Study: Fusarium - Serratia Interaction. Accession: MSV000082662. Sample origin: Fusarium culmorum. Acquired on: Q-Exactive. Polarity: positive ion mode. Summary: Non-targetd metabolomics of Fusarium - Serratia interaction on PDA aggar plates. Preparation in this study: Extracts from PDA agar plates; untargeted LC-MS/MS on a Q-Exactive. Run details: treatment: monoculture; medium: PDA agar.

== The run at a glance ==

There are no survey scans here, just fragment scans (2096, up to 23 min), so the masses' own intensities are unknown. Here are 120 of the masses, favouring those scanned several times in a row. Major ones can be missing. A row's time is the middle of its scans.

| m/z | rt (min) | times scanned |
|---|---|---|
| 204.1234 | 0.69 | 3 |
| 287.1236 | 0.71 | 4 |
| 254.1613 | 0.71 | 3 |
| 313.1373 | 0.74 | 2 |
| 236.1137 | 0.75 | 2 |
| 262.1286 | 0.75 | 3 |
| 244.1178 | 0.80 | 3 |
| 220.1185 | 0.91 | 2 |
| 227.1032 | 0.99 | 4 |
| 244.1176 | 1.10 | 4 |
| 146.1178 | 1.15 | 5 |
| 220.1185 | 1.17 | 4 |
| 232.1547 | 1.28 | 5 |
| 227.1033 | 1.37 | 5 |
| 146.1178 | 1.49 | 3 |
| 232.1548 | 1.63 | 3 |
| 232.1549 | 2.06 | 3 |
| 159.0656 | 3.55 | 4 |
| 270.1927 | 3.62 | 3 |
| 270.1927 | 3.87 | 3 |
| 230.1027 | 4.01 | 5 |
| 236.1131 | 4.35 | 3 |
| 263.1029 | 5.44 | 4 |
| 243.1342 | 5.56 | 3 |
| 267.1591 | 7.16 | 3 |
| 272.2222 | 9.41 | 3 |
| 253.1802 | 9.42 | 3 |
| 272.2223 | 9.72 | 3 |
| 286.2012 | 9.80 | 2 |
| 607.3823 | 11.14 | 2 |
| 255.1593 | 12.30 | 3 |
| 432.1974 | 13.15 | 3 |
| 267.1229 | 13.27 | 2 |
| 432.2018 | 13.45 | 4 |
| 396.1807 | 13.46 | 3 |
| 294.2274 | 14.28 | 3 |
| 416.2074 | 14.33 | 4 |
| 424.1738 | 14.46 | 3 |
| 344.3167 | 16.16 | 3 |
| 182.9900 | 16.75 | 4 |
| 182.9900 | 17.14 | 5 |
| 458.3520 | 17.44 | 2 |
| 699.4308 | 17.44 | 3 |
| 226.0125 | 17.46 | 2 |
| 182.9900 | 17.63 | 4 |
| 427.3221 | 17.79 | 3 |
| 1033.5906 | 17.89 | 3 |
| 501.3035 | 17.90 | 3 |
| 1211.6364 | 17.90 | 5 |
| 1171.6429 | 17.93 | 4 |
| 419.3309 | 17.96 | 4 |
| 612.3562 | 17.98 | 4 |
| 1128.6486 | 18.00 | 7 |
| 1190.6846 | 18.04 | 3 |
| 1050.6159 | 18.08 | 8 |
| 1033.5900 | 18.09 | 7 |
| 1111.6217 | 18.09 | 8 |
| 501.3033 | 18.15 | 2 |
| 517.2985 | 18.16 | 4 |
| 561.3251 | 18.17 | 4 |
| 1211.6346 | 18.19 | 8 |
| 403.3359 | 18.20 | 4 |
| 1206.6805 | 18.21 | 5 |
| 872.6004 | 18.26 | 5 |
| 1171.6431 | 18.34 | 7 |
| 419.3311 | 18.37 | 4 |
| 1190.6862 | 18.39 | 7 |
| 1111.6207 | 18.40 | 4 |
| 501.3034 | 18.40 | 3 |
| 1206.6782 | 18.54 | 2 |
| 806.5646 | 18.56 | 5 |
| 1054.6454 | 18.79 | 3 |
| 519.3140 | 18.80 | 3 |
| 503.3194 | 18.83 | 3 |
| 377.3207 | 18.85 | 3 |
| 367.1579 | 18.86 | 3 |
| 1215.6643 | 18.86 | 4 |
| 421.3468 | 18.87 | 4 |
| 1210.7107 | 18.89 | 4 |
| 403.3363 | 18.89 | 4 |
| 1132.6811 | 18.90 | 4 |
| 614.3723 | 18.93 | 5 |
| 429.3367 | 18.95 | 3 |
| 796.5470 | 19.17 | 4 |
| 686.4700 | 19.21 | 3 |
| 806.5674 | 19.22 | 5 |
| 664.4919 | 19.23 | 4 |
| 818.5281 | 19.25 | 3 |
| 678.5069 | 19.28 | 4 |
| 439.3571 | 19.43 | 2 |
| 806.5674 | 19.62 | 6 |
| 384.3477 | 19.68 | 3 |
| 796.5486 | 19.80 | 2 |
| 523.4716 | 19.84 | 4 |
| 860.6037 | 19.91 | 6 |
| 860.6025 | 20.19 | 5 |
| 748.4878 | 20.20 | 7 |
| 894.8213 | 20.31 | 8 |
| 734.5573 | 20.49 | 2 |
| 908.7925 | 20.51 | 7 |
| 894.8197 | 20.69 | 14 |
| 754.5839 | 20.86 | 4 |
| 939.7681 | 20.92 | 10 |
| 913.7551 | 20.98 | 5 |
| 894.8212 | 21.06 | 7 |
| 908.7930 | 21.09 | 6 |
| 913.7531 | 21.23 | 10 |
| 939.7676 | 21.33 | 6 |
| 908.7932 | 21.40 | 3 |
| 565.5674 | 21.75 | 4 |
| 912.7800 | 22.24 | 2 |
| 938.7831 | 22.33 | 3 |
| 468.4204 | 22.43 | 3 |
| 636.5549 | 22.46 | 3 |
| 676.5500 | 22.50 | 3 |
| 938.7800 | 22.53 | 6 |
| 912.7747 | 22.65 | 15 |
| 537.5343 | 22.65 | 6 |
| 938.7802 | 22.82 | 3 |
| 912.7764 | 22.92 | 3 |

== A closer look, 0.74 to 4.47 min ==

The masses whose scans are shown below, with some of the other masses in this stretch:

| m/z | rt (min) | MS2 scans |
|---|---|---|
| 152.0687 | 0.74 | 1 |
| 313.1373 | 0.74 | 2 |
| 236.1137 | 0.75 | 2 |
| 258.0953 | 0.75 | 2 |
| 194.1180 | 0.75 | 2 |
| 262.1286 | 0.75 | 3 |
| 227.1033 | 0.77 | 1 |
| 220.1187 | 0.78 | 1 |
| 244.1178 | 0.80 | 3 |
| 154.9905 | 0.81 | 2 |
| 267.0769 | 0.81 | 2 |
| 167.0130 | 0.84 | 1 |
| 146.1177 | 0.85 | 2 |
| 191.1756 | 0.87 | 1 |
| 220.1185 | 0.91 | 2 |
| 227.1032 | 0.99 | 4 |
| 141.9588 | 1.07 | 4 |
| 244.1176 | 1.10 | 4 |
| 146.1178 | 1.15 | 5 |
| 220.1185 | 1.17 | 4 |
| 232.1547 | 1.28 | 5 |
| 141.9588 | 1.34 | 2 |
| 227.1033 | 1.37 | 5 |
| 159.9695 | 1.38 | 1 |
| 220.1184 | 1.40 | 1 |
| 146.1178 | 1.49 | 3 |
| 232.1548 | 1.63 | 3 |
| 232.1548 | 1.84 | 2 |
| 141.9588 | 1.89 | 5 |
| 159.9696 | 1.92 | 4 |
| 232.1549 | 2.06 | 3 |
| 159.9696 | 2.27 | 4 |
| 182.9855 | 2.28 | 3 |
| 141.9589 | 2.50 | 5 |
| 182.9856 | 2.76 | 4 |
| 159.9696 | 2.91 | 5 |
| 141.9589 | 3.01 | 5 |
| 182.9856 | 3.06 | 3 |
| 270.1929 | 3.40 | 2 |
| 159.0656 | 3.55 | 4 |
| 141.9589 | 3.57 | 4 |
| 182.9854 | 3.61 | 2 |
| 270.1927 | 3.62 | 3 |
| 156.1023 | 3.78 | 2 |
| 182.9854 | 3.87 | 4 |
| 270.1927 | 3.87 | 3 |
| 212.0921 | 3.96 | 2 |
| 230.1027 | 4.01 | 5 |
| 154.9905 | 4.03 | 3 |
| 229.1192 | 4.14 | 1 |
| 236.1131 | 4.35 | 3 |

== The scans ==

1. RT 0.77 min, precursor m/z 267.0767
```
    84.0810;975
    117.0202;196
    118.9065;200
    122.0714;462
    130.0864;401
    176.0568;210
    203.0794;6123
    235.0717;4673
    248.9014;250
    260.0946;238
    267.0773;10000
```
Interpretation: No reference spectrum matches. No formula scored well. Fragments with one fitting formula: 130.0864 C6H12NO2+, 122.0714 C6H8N3+, 84.0810 C5H10N+. Often a marker: 84.0810 (lysine or pipecolate immonium); isomers are possible.

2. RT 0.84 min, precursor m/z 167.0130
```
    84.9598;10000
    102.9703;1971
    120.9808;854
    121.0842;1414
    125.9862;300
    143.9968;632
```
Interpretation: Likely inorganic or metal-containing ion.

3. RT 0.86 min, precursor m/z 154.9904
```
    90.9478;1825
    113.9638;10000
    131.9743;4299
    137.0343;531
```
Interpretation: Likely inorganic or metal-containing ion.

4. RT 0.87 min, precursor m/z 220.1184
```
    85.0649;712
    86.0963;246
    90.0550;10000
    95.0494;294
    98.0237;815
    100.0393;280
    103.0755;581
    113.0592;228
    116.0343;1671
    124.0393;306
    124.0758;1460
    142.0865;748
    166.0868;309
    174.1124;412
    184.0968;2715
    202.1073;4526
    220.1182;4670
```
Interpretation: Ion C9H18NO5+, likely [M+H]+ of C9H17NO5; structure open.
Structure candidates for C9H17NO5 [M+H]+, most likely first: pantothenic acid, CC(C)(CO)C(O)C(=O)NCCC(=O)O (43%) | other (57%)
Peak assignments: m/z 85.0649 C5H9O+ | m/z 90.0550 C3H8NO2+ | m/z 98.0237 C4H4NO2+ | m/z 103.0755 C5H11O2+ | m/z 116.0343 C4H6NO3+ | m/z 124.0758 C7H10NO+ | m/z 142.0865 C7H12NO2+ | m/z 174.1124 C8H16NO3+ | m/z 184.0968 C9H14NO3+ | m/z 202.1073 C9H16NO4+ | m/z 220.1182 C9H18NO5+ precursor

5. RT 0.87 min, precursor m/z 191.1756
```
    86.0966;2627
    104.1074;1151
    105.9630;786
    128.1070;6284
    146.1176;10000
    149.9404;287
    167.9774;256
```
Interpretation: Ion C9H23N2O2+, likely [M+NH4]+ of C9H19NO2; structure open.
Structure candidates for C9H19NO2 [M+NH4]+, most likely first: N-(5-hydroxypentyl)butanamide, CCCC(=O)NCCCCCO (43%) | other (57%)
Peak assignments: m/z 86.0966 C5H12N+ | m/z 104.1074 C5H14NO+ | m/z 128.1070 C7H14NO+ | m/z 146.1176 C7H16NO2+

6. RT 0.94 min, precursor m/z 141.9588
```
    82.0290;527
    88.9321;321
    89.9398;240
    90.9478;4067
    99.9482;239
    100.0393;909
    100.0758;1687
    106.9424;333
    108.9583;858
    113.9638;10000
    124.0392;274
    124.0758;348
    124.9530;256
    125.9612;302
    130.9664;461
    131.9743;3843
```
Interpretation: Probably not a sample metabolite as such: iron adduct ion, FeC3H4NO2+.

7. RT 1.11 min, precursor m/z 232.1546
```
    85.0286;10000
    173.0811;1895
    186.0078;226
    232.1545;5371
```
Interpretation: [M+H]+ of CAR 4:0, C11H21NO4 (rule-based lipid annotation). The spectrum gives chain length, not branching or attachment site.
Peak assignments: m/z 85.0286 C4H5O2+ | m/z 173.0811 C8H13O4+ | m/z 232.1545 C11H22NO4+ precursor

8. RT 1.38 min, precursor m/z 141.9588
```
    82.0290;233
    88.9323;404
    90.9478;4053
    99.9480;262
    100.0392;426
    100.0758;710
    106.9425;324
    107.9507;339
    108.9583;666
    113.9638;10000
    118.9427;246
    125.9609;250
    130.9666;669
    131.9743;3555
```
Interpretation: Likely inorganic or metal-containing ion.

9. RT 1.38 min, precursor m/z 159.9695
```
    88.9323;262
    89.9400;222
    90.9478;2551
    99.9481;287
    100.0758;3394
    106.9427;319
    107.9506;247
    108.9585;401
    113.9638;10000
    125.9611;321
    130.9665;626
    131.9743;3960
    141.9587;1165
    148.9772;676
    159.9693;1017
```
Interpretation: Likely inorganic or metal-containing ion.

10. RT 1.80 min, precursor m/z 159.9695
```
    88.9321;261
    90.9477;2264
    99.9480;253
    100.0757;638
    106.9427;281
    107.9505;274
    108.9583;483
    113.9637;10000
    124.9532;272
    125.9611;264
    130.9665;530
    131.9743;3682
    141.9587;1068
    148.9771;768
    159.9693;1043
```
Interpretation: Likely inorganic or metal-containing ion.

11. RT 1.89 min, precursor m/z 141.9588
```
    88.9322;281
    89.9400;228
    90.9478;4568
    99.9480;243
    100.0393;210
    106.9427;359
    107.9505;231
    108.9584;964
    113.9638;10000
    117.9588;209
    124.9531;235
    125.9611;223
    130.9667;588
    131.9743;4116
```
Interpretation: Likely inorganic or metal-containing ion.

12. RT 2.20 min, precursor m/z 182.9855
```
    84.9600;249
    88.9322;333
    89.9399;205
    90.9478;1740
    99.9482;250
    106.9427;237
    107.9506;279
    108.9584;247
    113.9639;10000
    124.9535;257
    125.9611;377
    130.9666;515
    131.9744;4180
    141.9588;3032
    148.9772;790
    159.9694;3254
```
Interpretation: Likely inorganic or metal-containing ion.

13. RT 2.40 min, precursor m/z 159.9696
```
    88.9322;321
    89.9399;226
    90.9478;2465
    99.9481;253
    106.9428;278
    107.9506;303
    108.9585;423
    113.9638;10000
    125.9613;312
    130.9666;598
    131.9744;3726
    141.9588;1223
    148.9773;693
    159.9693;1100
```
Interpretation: Likely inorganic or metal-containing ion.

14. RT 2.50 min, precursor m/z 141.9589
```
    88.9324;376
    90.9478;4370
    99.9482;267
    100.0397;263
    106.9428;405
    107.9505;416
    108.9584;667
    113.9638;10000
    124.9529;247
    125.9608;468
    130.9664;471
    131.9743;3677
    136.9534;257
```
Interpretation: Likely inorganic or metal-containing ion.

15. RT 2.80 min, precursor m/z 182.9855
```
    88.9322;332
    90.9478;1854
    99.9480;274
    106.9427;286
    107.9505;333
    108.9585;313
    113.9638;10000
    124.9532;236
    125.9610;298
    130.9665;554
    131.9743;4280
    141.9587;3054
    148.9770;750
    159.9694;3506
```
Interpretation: Likely inorganic or metal-containing ion.

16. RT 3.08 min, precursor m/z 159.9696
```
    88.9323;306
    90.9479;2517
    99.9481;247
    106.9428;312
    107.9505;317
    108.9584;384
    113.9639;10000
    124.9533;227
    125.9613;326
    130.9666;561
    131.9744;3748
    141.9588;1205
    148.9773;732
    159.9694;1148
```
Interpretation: Likely inorganic or metal-containing ion.

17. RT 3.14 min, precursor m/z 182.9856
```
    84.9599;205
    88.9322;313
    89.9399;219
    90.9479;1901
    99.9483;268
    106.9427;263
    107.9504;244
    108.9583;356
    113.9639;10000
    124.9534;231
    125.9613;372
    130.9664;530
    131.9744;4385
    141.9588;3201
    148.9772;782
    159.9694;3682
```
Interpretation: Likely inorganic or metal-containing ion.

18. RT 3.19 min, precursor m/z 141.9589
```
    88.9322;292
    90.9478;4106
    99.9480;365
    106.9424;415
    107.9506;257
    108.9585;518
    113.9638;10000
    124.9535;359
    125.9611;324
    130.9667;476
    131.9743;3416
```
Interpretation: Likely inorganic or metal-containing ion.

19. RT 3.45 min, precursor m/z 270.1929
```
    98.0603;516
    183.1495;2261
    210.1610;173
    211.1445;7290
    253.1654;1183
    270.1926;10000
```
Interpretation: Tentatively cyclo(L-Leu-Arg), CC(C)CC1NC(=O)C(CCCNC(=N)N)NC1=O or a related isomer (C12H23N5O2, [M+H]+). Class: Carboxylic acids and derivatives.
Structure candidates for C12H23N5O2 [M+H]+, most likely first: cyclo(L-Leu-Arg), CC(C)CC1NC(=O)C(CCCNC(=N)N)NC1=O (36%) | CCC(C)C1NC(=O)C(CCCNC(=N)N)NC1=O (in silico) (8%) | other (56%)
Peak assignments: m/z 98.0603 C5H8NO+ | m/z 183.1495 C10H19N2O+ | m/z 211.1445 C11H19N2O2+ | m/z 253.1654 C12H21N4O2+ | m/z 270.1926 C12H24N5O2+ precursor

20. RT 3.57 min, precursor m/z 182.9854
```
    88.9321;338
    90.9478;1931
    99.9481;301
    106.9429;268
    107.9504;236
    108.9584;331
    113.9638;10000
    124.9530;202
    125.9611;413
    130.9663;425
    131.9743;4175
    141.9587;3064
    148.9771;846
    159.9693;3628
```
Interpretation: Likely inorganic or metal-containing ion.

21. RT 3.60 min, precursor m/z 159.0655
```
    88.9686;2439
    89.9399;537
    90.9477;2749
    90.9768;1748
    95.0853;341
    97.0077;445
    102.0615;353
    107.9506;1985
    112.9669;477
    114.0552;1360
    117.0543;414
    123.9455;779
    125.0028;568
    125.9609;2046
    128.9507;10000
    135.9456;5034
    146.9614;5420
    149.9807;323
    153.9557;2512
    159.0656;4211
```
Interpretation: Likely inorganic or metal-containing ion.

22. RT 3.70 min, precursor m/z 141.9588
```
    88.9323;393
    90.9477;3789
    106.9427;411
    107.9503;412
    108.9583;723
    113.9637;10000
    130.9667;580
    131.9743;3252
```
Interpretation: Likely inorganic or metal-containing ion.

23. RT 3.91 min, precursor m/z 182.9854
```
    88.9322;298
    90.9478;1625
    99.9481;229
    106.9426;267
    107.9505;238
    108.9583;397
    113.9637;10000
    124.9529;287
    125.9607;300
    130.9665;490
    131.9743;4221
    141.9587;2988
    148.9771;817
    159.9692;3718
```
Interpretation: Likely inorganic or metal-containing ion.

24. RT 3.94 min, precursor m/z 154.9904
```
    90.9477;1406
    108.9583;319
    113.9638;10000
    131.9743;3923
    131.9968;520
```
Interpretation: Likely inorganic or metal-containing ion.

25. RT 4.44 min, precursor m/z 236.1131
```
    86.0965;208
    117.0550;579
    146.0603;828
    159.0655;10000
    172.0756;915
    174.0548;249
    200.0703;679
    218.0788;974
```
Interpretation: [M+NH4]+ of C9H14O6; best candidate, uncertain: triacetin, CC(=O)OCC(COC(C)=O)OC(C)=O.
Structure candidates for C9H14O6 [M+NH4]+, most likely first: triacetin, CC(=O)OCC(COC(C)=O)OC(C)=O (62%) | other (38%)
Peak assignments: m/z 117.0550 C5H9O3+ | m/z 159.0655 C7H11O4+

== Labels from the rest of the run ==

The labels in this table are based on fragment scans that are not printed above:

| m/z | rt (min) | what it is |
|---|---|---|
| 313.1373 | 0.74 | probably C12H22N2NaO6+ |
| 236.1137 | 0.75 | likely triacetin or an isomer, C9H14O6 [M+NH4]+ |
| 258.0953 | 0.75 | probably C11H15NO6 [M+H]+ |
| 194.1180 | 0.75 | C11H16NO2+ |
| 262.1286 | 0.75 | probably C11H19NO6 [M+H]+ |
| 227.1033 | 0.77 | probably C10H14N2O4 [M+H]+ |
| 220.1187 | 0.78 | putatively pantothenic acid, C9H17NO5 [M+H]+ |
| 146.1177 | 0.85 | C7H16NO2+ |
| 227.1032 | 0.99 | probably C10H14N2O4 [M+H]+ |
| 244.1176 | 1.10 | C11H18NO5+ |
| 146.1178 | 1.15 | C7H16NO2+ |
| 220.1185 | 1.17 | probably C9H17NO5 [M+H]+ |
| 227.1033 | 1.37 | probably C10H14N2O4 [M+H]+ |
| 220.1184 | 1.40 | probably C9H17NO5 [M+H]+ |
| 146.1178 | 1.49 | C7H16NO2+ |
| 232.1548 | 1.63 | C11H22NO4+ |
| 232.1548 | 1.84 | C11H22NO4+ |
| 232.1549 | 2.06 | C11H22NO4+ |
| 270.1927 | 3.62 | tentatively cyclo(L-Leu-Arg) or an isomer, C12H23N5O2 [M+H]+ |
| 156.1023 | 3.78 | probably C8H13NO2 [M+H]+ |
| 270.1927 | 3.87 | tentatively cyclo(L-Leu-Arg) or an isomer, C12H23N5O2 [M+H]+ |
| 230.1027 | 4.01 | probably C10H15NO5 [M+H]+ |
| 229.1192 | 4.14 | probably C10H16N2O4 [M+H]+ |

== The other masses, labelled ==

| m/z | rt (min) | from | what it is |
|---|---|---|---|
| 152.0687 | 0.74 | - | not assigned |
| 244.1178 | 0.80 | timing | probably [M+H-H2O]+ of the molecule that gives 262.1286 (C11H19NO6) |
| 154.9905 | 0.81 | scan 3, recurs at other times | probably an inorganic or metal-containing ion (perhaps background, or a peak's tail) |
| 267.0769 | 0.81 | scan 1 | not assigned |
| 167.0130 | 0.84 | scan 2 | probably an inorganic or metal-containing ion |
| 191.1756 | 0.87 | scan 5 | probably C9H19NO2 [M+NH4]+ |
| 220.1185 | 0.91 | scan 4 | probably C9H17NO5 [M+H]+ |
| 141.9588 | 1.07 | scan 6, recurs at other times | probably an iron adduct ion (perhaps background, or a peak's tail) |
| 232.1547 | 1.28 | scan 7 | CAR 4:0, C11H21NO4 [M+H]+ |
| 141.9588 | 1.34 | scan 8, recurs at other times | probably an inorganic or metal-containing ion (perhaps background, or a peak's tail) |
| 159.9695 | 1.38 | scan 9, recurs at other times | probably an inorganic or metal-containing ion (perhaps background, or a peak's tail) |
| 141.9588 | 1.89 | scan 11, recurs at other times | probably an inorganic or metal-containing ion (perhaps background, or a peak's tail) |
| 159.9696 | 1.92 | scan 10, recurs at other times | probably an inorganic or metal-containing ion (perhaps background, or a peak's tail) |
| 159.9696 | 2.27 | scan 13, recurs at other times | probably an inorganic or metal-containing ion (perhaps background, or a peak's tail) |
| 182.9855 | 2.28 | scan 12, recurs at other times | probably an inorganic or metal-containing ion (perhaps background, or a peak's tail) |
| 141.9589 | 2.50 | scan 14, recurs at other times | probably an inorganic or metal-containing ion (perhaps background, or a peak's tail) |
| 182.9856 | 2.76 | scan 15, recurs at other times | probably an inorganic or metal-containing ion (perhaps background, or a peak's tail) |
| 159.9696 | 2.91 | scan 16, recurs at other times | probably an inorganic or metal-containing ion (perhaps background, or a peak's tail) |
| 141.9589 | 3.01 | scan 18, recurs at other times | probably an inorganic or metal-containing ion (perhaps background, or a peak's tail) |
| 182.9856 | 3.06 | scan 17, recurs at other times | probably an inorganic or metal-containing ion (perhaps background, or a peak's tail) |
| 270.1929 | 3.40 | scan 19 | tentatively cyclo(L-Leu-Arg) or an isomer, C12H23N5O2 [M+H]+ |
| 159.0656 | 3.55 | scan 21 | probably an inorganic or metal-containing ion |
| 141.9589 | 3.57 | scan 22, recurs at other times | probably an inorganic or metal-containing ion (perhaps background, or a peak's tail) |
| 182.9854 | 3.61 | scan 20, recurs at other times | probably an inorganic or metal-containing ion (perhaps background, or a peak's tail) |
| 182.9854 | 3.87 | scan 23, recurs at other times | probably an inorganic or metal-containing ion (perhaps background, or a peak's tail) |
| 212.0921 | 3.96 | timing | probably [M+H-H2O]+ of the molecule that gives 230.1027 (C10H15NO5) |
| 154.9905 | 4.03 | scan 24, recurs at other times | probably an inorganic or metal-containing ion (perhaps background, or a peak's tail) |
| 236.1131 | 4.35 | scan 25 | tentatively triacetin, C9H14O6 [M+NH4]+ |

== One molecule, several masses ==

- At 0.75 min, 2 masses probably come from one molecule, C11H19NO6: 262.1286 [M+H]+ and 244.1178 [M+H-H2O]+.
- At 4.01 min, 2 masses probably come from one molecule, C10H15NO5: 230.1027 [M+H]+ and 212.0921 [M+H-H2O]+.